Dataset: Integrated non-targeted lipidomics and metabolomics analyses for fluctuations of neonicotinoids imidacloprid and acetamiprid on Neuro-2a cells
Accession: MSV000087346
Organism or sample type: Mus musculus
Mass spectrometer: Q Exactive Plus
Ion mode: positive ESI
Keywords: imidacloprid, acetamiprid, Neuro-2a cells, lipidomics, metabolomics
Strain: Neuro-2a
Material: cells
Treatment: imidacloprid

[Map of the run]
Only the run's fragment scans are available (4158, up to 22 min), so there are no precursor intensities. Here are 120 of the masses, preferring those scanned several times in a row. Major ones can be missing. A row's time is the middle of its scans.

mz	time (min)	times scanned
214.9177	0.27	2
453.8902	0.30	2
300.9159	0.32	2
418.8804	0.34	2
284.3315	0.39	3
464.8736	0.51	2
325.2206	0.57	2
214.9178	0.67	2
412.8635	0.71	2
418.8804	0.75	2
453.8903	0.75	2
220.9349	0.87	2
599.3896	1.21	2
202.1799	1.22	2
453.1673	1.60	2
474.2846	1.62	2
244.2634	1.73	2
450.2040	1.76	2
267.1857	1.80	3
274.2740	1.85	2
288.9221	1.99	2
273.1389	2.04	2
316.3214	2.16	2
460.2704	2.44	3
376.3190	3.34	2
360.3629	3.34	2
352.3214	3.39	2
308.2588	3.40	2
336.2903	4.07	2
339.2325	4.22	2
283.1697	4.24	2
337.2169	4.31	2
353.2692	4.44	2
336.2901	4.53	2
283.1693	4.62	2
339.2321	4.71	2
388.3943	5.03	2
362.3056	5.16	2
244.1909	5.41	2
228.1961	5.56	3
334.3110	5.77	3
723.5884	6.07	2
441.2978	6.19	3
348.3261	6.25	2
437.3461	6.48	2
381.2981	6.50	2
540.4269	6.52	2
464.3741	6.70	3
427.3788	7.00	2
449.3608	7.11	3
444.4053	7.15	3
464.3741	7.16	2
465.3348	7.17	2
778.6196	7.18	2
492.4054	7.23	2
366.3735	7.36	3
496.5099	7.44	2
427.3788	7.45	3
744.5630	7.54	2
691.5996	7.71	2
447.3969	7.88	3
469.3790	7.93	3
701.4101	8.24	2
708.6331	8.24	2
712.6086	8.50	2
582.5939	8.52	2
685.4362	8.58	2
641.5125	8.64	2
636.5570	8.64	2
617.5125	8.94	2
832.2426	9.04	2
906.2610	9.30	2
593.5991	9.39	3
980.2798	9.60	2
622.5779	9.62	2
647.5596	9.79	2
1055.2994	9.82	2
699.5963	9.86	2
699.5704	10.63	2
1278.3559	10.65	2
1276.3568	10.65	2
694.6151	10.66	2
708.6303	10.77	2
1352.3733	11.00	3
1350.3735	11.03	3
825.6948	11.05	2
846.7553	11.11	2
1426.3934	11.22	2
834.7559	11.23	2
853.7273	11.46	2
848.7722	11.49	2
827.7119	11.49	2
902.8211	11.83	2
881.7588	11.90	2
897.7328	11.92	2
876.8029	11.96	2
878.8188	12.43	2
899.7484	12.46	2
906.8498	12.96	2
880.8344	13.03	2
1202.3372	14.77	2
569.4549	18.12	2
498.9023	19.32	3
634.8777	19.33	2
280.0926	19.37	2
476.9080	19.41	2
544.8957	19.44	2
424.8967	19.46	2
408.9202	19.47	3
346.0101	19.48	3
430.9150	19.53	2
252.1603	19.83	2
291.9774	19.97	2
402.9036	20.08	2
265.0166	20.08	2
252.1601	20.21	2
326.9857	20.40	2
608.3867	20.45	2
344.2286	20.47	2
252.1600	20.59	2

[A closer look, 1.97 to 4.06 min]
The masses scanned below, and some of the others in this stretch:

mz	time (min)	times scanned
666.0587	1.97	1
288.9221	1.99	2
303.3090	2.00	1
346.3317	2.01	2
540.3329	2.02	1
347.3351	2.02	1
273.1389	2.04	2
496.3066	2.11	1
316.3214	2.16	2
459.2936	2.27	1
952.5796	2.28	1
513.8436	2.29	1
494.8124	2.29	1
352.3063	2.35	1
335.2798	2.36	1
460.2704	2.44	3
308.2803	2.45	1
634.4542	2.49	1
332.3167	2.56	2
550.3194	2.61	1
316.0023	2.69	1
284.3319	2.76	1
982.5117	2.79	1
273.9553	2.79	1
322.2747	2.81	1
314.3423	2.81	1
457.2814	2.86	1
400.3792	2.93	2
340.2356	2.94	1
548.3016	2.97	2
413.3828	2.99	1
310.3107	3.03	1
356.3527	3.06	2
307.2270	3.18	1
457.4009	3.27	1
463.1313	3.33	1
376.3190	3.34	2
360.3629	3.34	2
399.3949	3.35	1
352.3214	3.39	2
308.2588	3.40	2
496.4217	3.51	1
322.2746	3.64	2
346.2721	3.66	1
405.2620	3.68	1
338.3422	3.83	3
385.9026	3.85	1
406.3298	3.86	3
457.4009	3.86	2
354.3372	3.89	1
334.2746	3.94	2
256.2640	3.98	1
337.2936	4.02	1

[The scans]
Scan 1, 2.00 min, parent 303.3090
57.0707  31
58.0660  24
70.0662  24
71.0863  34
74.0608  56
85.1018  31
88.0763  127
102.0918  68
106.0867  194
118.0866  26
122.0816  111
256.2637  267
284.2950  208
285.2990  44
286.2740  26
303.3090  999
Ion formula probably C18H40NO2+. What was isolated is the M+1 isotope of that ion.

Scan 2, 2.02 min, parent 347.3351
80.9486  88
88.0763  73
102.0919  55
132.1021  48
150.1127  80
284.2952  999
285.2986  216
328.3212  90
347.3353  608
Ion formula probably C20H44NO3+. What was isolated is the M+1 isotope of that ion.

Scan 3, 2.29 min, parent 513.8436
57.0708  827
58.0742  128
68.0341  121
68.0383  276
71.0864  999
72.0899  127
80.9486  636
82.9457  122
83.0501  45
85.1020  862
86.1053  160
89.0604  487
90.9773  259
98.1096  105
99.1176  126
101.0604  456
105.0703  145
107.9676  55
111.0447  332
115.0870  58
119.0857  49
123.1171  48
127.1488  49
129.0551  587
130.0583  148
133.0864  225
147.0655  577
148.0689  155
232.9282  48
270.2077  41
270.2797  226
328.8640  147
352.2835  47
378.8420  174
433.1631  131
Fragments with one fitting formula: 133.0864 C6H13O3+, 129.0551 C6H9O3+, 115.0870 C5H11N2O+, 111.0447 C6H7O2+, 105.0703 C8H9+, 101.0604 C5H9O2+, 99.1176 C7H15+, 89.0604 C4H9O2+, 85.1020 C6H13+, 71.0864 C5H11+. Commonly read as 133.0864 (polyethylene glycol unit), 89.0604 (polyethylene glycol unit), though other structures fit.

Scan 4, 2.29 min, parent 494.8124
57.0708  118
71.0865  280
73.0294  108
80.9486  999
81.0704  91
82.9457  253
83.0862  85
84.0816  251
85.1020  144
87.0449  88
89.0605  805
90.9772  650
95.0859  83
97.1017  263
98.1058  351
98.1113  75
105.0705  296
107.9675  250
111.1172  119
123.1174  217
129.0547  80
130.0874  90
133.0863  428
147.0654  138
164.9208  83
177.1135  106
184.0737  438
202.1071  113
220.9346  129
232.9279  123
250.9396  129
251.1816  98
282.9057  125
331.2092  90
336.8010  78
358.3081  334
Fragments with one fitting formula: 133.0863 C6H13O3+, 130.0874 C6H12NO2+, 111.1172 C8H15+, 105.0705 C8H9+, 97.1017 C7H13+, 95.0859 C7H11+, 89.0605 C4H9O2+, 87.0449 C4H7O2+, 85.1020 C6H13+, 84.0816 C5H10N+, 83.0862 C6H11+, 81.0704 C6H9+, 73.0294 C3H5O2+, 71.0865 C5H11+. Commonly read as 133.0863 (polyethylene glycol unit), 89.0605 (polyethylene glycol unit), 84.0816 (lysine or pipecolate immonium), though other structures fit.

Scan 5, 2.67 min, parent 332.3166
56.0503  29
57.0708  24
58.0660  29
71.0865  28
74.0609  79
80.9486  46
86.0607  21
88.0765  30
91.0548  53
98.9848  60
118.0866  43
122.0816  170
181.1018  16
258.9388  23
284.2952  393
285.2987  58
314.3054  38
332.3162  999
Likely formula C19H41NO3 ([M+H]+, ion C19H42NO3+).
Ranked candidates for C19H41NO3 [M+H]+:
  CCCCCCCCCCCCCCC[N+]([O-])(CCO)CCO (in silico) 0.16
  not listed 0.84
Peak formulas, by exact mass:
  56.0503 C3H6N+
  57.0708 C4H9+
  58.0660 C3H8N+
  71.0865 C5H11+
  74.0609 C3H8NO+
  86.0607 C4H8NO+
  88.0765 C4H10NO+
  91.0548 C7H7+
  118.0866 C5H12NO2+
  122.0816 C4H12NO3+
  284.2952 C18H38NO+ (CH4O2 lost)
  314.3054 C19H40NO2+ (H2O lost)
  332.3162 C19H42NO3+ precursor

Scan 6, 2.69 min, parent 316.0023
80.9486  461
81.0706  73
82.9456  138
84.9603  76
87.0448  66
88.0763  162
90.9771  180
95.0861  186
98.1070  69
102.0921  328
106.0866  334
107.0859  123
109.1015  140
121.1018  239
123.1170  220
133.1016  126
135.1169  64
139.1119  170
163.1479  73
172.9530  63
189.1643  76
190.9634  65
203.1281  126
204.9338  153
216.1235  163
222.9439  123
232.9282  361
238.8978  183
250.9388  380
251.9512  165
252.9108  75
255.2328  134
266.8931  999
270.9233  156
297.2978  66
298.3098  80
Fragments with one fitting formula: 109.1015 C8H13+, 107.0859 C8H11+, 106.0866 C4H12NO2+, 102.0921 C5H12NO+, 95.0861 C7H11+, 88.0763 C4H10NO+, 87.0448 C4H7O2+, 81.0706 C6H9+.

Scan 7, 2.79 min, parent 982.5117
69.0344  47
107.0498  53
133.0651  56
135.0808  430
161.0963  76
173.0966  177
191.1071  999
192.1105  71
Fragments with one fitting formula: 135.0808 C9H11O+, 107.0498 C7H7O+.

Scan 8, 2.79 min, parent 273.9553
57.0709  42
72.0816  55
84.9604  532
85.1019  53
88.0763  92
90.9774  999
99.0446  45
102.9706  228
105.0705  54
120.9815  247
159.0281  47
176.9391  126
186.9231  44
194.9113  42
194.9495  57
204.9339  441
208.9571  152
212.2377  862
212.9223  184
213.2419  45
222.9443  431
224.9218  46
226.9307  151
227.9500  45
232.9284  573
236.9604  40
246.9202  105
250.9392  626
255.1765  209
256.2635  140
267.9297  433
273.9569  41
Reads as inorganic or metal-containing ion.

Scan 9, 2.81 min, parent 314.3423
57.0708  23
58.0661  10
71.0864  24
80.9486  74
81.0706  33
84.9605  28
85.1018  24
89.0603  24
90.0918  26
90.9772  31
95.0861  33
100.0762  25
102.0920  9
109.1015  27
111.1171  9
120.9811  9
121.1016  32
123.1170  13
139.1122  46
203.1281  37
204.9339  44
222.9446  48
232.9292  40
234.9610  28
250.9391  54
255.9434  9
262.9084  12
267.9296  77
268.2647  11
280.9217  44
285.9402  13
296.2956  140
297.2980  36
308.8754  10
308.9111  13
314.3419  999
Fragments with one fitting formula: 111.1171 C8H15+, 109.1015 C8H13+, 102.0920 C5H12NO+, 100.0762 C5H10NO+, 95.0861 C7H11+, 90.0918 C4H12NO+, 89.0603 C4H9O2+, 85.1018 C6H13+, 81.0706 C6H9+, 71.0864 C5H11+, 57.0708 C4H9+. Commonly read as 89.0603 (polyethylene glycol unit), though other structures fit.

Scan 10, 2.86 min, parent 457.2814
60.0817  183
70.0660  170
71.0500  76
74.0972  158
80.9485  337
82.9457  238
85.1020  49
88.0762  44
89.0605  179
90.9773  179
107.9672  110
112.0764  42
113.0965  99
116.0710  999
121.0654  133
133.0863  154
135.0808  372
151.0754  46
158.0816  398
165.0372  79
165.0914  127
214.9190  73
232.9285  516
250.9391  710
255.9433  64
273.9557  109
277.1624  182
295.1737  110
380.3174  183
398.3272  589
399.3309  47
Fragments with one fitting formula: 158.0816 C7H12NO3+, 135.0808 C9H11O+, 133.0863 C6H13O3+, 121.0654 C8H9O+, 116.0710 C5H10NO2+, 113.0965 C7H13O+, 89.0605 C4H9O2+, 74.0972 C4H12N+, 71.0500 C4H7O+, 70.0660 C4H8N+, 60.0817 C3H10N+. Commonly read as 133.0863 (polyethylene glycol unit), 89.0605 (polyethylene glycol unit), 70.0660 (proline immonium), though other structures fit.

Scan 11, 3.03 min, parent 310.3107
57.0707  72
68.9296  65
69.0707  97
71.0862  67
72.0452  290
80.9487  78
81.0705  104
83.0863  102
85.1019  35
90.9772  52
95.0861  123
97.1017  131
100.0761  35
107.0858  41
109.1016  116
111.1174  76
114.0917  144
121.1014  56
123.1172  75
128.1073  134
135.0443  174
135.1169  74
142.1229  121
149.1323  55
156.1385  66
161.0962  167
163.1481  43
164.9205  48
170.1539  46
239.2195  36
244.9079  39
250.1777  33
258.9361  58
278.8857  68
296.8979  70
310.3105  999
A weak lead: FA 20:1 amide, C20H39NO, [M+H]+.
Peak formulas, by exact mass:
  57.0707 C4H9+
  69.0707 C5H9+
  71.0862 C5H11+
  72.0452 C3H6NO+
  81.0705 C6H9+
  83.0863 C6H11+
  85.1019 C6H13+
  95.0861 C7H11+
  97.1017 C7H13+
  100.0761 C5H10NO+
  107.0858 C8H11+
  109.1016 C8H13+
  111.1174 C8H15+
  114.0917 C6H12NO+
  121.1014 C9H13+
  128.1073 C7H14NO+
  135.1169 C10H15+
  142.1229 C8H16NO+
  149.1323 C11H17+
  156.1385 C9H18NO+
  163.1481 C12H19+
  170.1539 C10H20NO+
  310.3105 C20H40NO+ precursor

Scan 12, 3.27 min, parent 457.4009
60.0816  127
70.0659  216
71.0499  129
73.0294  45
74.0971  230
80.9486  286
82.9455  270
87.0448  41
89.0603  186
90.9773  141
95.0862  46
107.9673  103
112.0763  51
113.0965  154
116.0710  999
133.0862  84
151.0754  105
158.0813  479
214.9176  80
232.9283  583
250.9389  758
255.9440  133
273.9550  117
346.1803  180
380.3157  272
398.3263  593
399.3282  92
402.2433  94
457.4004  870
Fragments with one fitting formula: 116.0710 C5H10NO2+, 113.0965 C7H13O+, 112.0763 C6H10NO+, 89.0603 C4H9O2+, 74.0971 C4H12N+, 71.0499 C4H7O+, 70.0659 C4H8N+, 60.0816 C3H10N+. Commonly read as 89.0603 (polyethylene glycol unit), 70.0659 (proline immonium), though other structures fit.

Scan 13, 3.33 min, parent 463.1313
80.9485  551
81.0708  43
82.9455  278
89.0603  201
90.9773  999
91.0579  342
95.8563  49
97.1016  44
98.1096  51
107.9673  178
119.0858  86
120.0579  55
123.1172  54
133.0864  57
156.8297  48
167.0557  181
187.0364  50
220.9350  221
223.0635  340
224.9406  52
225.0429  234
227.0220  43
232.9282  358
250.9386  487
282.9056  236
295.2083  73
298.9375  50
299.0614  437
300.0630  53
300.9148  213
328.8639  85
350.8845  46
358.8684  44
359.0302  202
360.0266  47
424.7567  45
Fragments with one fitting formula: 133.0864 C6H13O3+, 119.0858 C9H11+, 89.0603 C4H9O2+. Commonly read as 89.0603 (polyethylene glycol unit), though other structures fit.

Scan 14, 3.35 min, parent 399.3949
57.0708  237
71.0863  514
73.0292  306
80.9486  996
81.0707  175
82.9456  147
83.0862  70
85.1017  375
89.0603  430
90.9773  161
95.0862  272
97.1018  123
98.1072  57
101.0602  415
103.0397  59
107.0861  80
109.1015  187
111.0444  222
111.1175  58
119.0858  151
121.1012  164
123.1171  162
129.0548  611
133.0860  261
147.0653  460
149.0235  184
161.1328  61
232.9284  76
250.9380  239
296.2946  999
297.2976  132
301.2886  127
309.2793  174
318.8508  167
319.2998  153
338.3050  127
Fragments with one fitting formula: 161.1328 C12H17+, 121.1012 C9H13+, 119.0858 C9H11+, 111.1175 C8H15+, 111.0444 C6H7O2+, 109.1015 C8H13+, 107.0861 C8H11+, 103.0397 C4H7O3+, 101.0602 C5H9O2+, 97.1018 C7H13+, 95.0862 C7H11+, 89.0603 C4H9O2+, 85.1017 C6H13+, 83.0862 C6H11+, 81.0707 C6H9+, 73.0292 C3H5O2+, 71.0863 C5H11+, 57.0708 C4H9+. Commonly read as 89.0603 (polyethylene glycol unit), though other structures fit.

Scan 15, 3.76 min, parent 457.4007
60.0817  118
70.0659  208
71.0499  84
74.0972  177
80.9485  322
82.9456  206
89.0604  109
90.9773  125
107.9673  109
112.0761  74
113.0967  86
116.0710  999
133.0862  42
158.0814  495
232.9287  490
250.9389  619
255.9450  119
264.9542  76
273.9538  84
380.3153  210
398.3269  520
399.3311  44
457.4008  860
Fragments with one fitting formula: 116.0710 C5H10NO2+, 113.0967 C7H13O+, 112.0761 C6H10NO+, 89.0604 C4H9O2+, 74.0972 C4H12N+, 71.0499 C4H7O+, 70.0659 C4H8N+, 60.0817 C3H10N+. Commonly read as 70.0659 (proline immonium), though other structures fit.

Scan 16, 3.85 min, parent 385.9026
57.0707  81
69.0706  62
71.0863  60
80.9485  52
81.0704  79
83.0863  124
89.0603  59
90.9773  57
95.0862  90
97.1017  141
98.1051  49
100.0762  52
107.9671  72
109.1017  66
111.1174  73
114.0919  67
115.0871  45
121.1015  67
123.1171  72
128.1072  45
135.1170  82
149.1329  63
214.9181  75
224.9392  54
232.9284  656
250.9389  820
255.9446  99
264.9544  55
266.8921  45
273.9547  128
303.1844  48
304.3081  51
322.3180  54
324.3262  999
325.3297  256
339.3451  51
Reads as inorganic or metal-containing ion.

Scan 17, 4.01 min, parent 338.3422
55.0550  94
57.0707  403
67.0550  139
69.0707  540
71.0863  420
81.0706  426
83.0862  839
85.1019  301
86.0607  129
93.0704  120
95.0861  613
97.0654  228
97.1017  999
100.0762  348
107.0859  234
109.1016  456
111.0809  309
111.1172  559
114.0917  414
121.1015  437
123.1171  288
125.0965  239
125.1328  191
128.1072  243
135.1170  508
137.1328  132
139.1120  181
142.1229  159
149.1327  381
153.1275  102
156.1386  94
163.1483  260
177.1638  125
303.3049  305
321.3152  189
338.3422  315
Composition C22H44NO+; not identified further. Class: Fatty Acyls.
Peak formulas, by exact mass:
  55.0550 C4H7+
  57.0707 C4H9+
  67.0550 C5H7+
  69.0707 C5H9+
  71.0863 C5H11+
  81.0706 C6H9+
  83.0862 C6H11+
  85.1019 C6H13+
  86.0607 C4H8NO+
  93.0704 C7H9+
  95.0861 C7H11+
  97.0654 C6H9O+
  97.1017 C7H13+
  100.0762 C5H10NO+
  107.0859 C8H11+
  109.1016 C8H13+
  111.0809 C7H11O+
  111.1172 C8H15+
  114.0917 C6H12NO+
  121.1015 C9H13+
  125.0965 C8H13O+
  125.1328 C9H17+
  128.1072 C7H14NO+
  135.1170 C10H15+
  137.1328 C10H17+
  139.1120 C9H15O+
  142.1229 C8H16NO+
  149.1327 C11H17+
  153.1275 C10H17O+
  156.1386 C9H18NO+
  163.1483 C12H19+
  177.1638 C13H21+
  303.3049 C22H39+ (H2O + NH3 lost)
  338.3422 C22H44NO+ precursor

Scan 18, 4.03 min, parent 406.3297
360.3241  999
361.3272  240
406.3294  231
Composition C23H45NNaO3+; not identified further. Another ion of the same compound would help confirm this.
Peak formulas, by exact mass:
  360.3241 C22H43NNaO+ (CH2O2 lost)
  406.3294 C23H45NNaO3+ precursor

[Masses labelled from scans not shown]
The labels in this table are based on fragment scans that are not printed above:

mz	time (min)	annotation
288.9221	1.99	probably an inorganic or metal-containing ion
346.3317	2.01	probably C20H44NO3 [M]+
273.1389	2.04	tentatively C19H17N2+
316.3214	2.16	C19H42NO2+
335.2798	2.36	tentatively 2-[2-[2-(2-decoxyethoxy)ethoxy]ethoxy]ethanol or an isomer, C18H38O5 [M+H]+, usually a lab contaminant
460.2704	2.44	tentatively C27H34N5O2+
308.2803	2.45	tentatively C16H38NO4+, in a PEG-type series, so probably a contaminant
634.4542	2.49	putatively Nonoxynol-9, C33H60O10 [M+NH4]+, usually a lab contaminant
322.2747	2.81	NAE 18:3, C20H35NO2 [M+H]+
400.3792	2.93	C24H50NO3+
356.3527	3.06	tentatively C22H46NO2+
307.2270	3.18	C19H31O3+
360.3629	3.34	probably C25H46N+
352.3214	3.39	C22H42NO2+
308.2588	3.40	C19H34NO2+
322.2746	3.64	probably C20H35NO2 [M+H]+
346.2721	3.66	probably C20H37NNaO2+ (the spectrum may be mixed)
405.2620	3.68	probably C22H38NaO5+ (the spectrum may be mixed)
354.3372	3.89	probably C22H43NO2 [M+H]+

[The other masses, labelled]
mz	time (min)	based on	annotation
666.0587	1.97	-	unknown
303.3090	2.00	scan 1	perhaps an isotope peak of C18H40NO2+
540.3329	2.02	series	probably a PEG-type polymer or detergent, in a series 44.026 Da apart in neutral mass
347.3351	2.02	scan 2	perhaps an isotope peak of C20H44NO3+
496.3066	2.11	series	probably a PEG-type polymer or detergent, in a series 44.026 Da apart in neutral mass
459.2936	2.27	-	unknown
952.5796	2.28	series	probably a PEG-type polymer or detergent, in a series 44.026 Da apart in neutral mass
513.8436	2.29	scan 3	unknown
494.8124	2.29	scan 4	unknown
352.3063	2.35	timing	probably [M+NH4]+ of the molecule that gives 335.2798 (C18H38O5), usually a lab contaminant
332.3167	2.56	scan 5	probably C19H41NO3 [M+H]+
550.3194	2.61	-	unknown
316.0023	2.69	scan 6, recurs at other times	unknown (perhaps background, or a peak's tail)
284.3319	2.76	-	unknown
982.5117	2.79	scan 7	unknown
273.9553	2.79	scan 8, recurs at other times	probably an inorganic or metal-containing ion (perhaps background, or a peak's tail)
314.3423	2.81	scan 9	unknown
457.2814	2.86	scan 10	unknown
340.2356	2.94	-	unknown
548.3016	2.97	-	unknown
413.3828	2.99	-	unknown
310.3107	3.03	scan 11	tentatively FA 20:1 amide, C20H39NO [M+H]+
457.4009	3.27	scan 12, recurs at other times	unknown (perhaps background, or a peak's tail)
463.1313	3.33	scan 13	unknown
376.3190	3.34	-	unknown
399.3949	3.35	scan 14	unknown
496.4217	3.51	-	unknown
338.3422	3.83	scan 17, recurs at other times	C22H44NO+ (perhaps background, or a peak's tail)
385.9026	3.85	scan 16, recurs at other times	probably an inorganic or metal-containing ion (perhaps background, or a peak's tail)
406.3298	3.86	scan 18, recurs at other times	probably C23H45NNaO3+ (perhaps background, or a peak's tail)
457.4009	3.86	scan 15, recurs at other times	unknown (perhaps background, or a peak's tail)
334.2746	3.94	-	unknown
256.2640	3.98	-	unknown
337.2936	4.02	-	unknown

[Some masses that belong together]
- At 2.36 min, 2 masses probably come from one molecule, tentatively 2-[2-[2-(2-decoxyethoxy)ethoxy]ethoxy]ethanol or an isomer (C18H38O5), usually a lab contaminant: 335.2798 [M+H]+ and 352.3063 [M+NH4]+.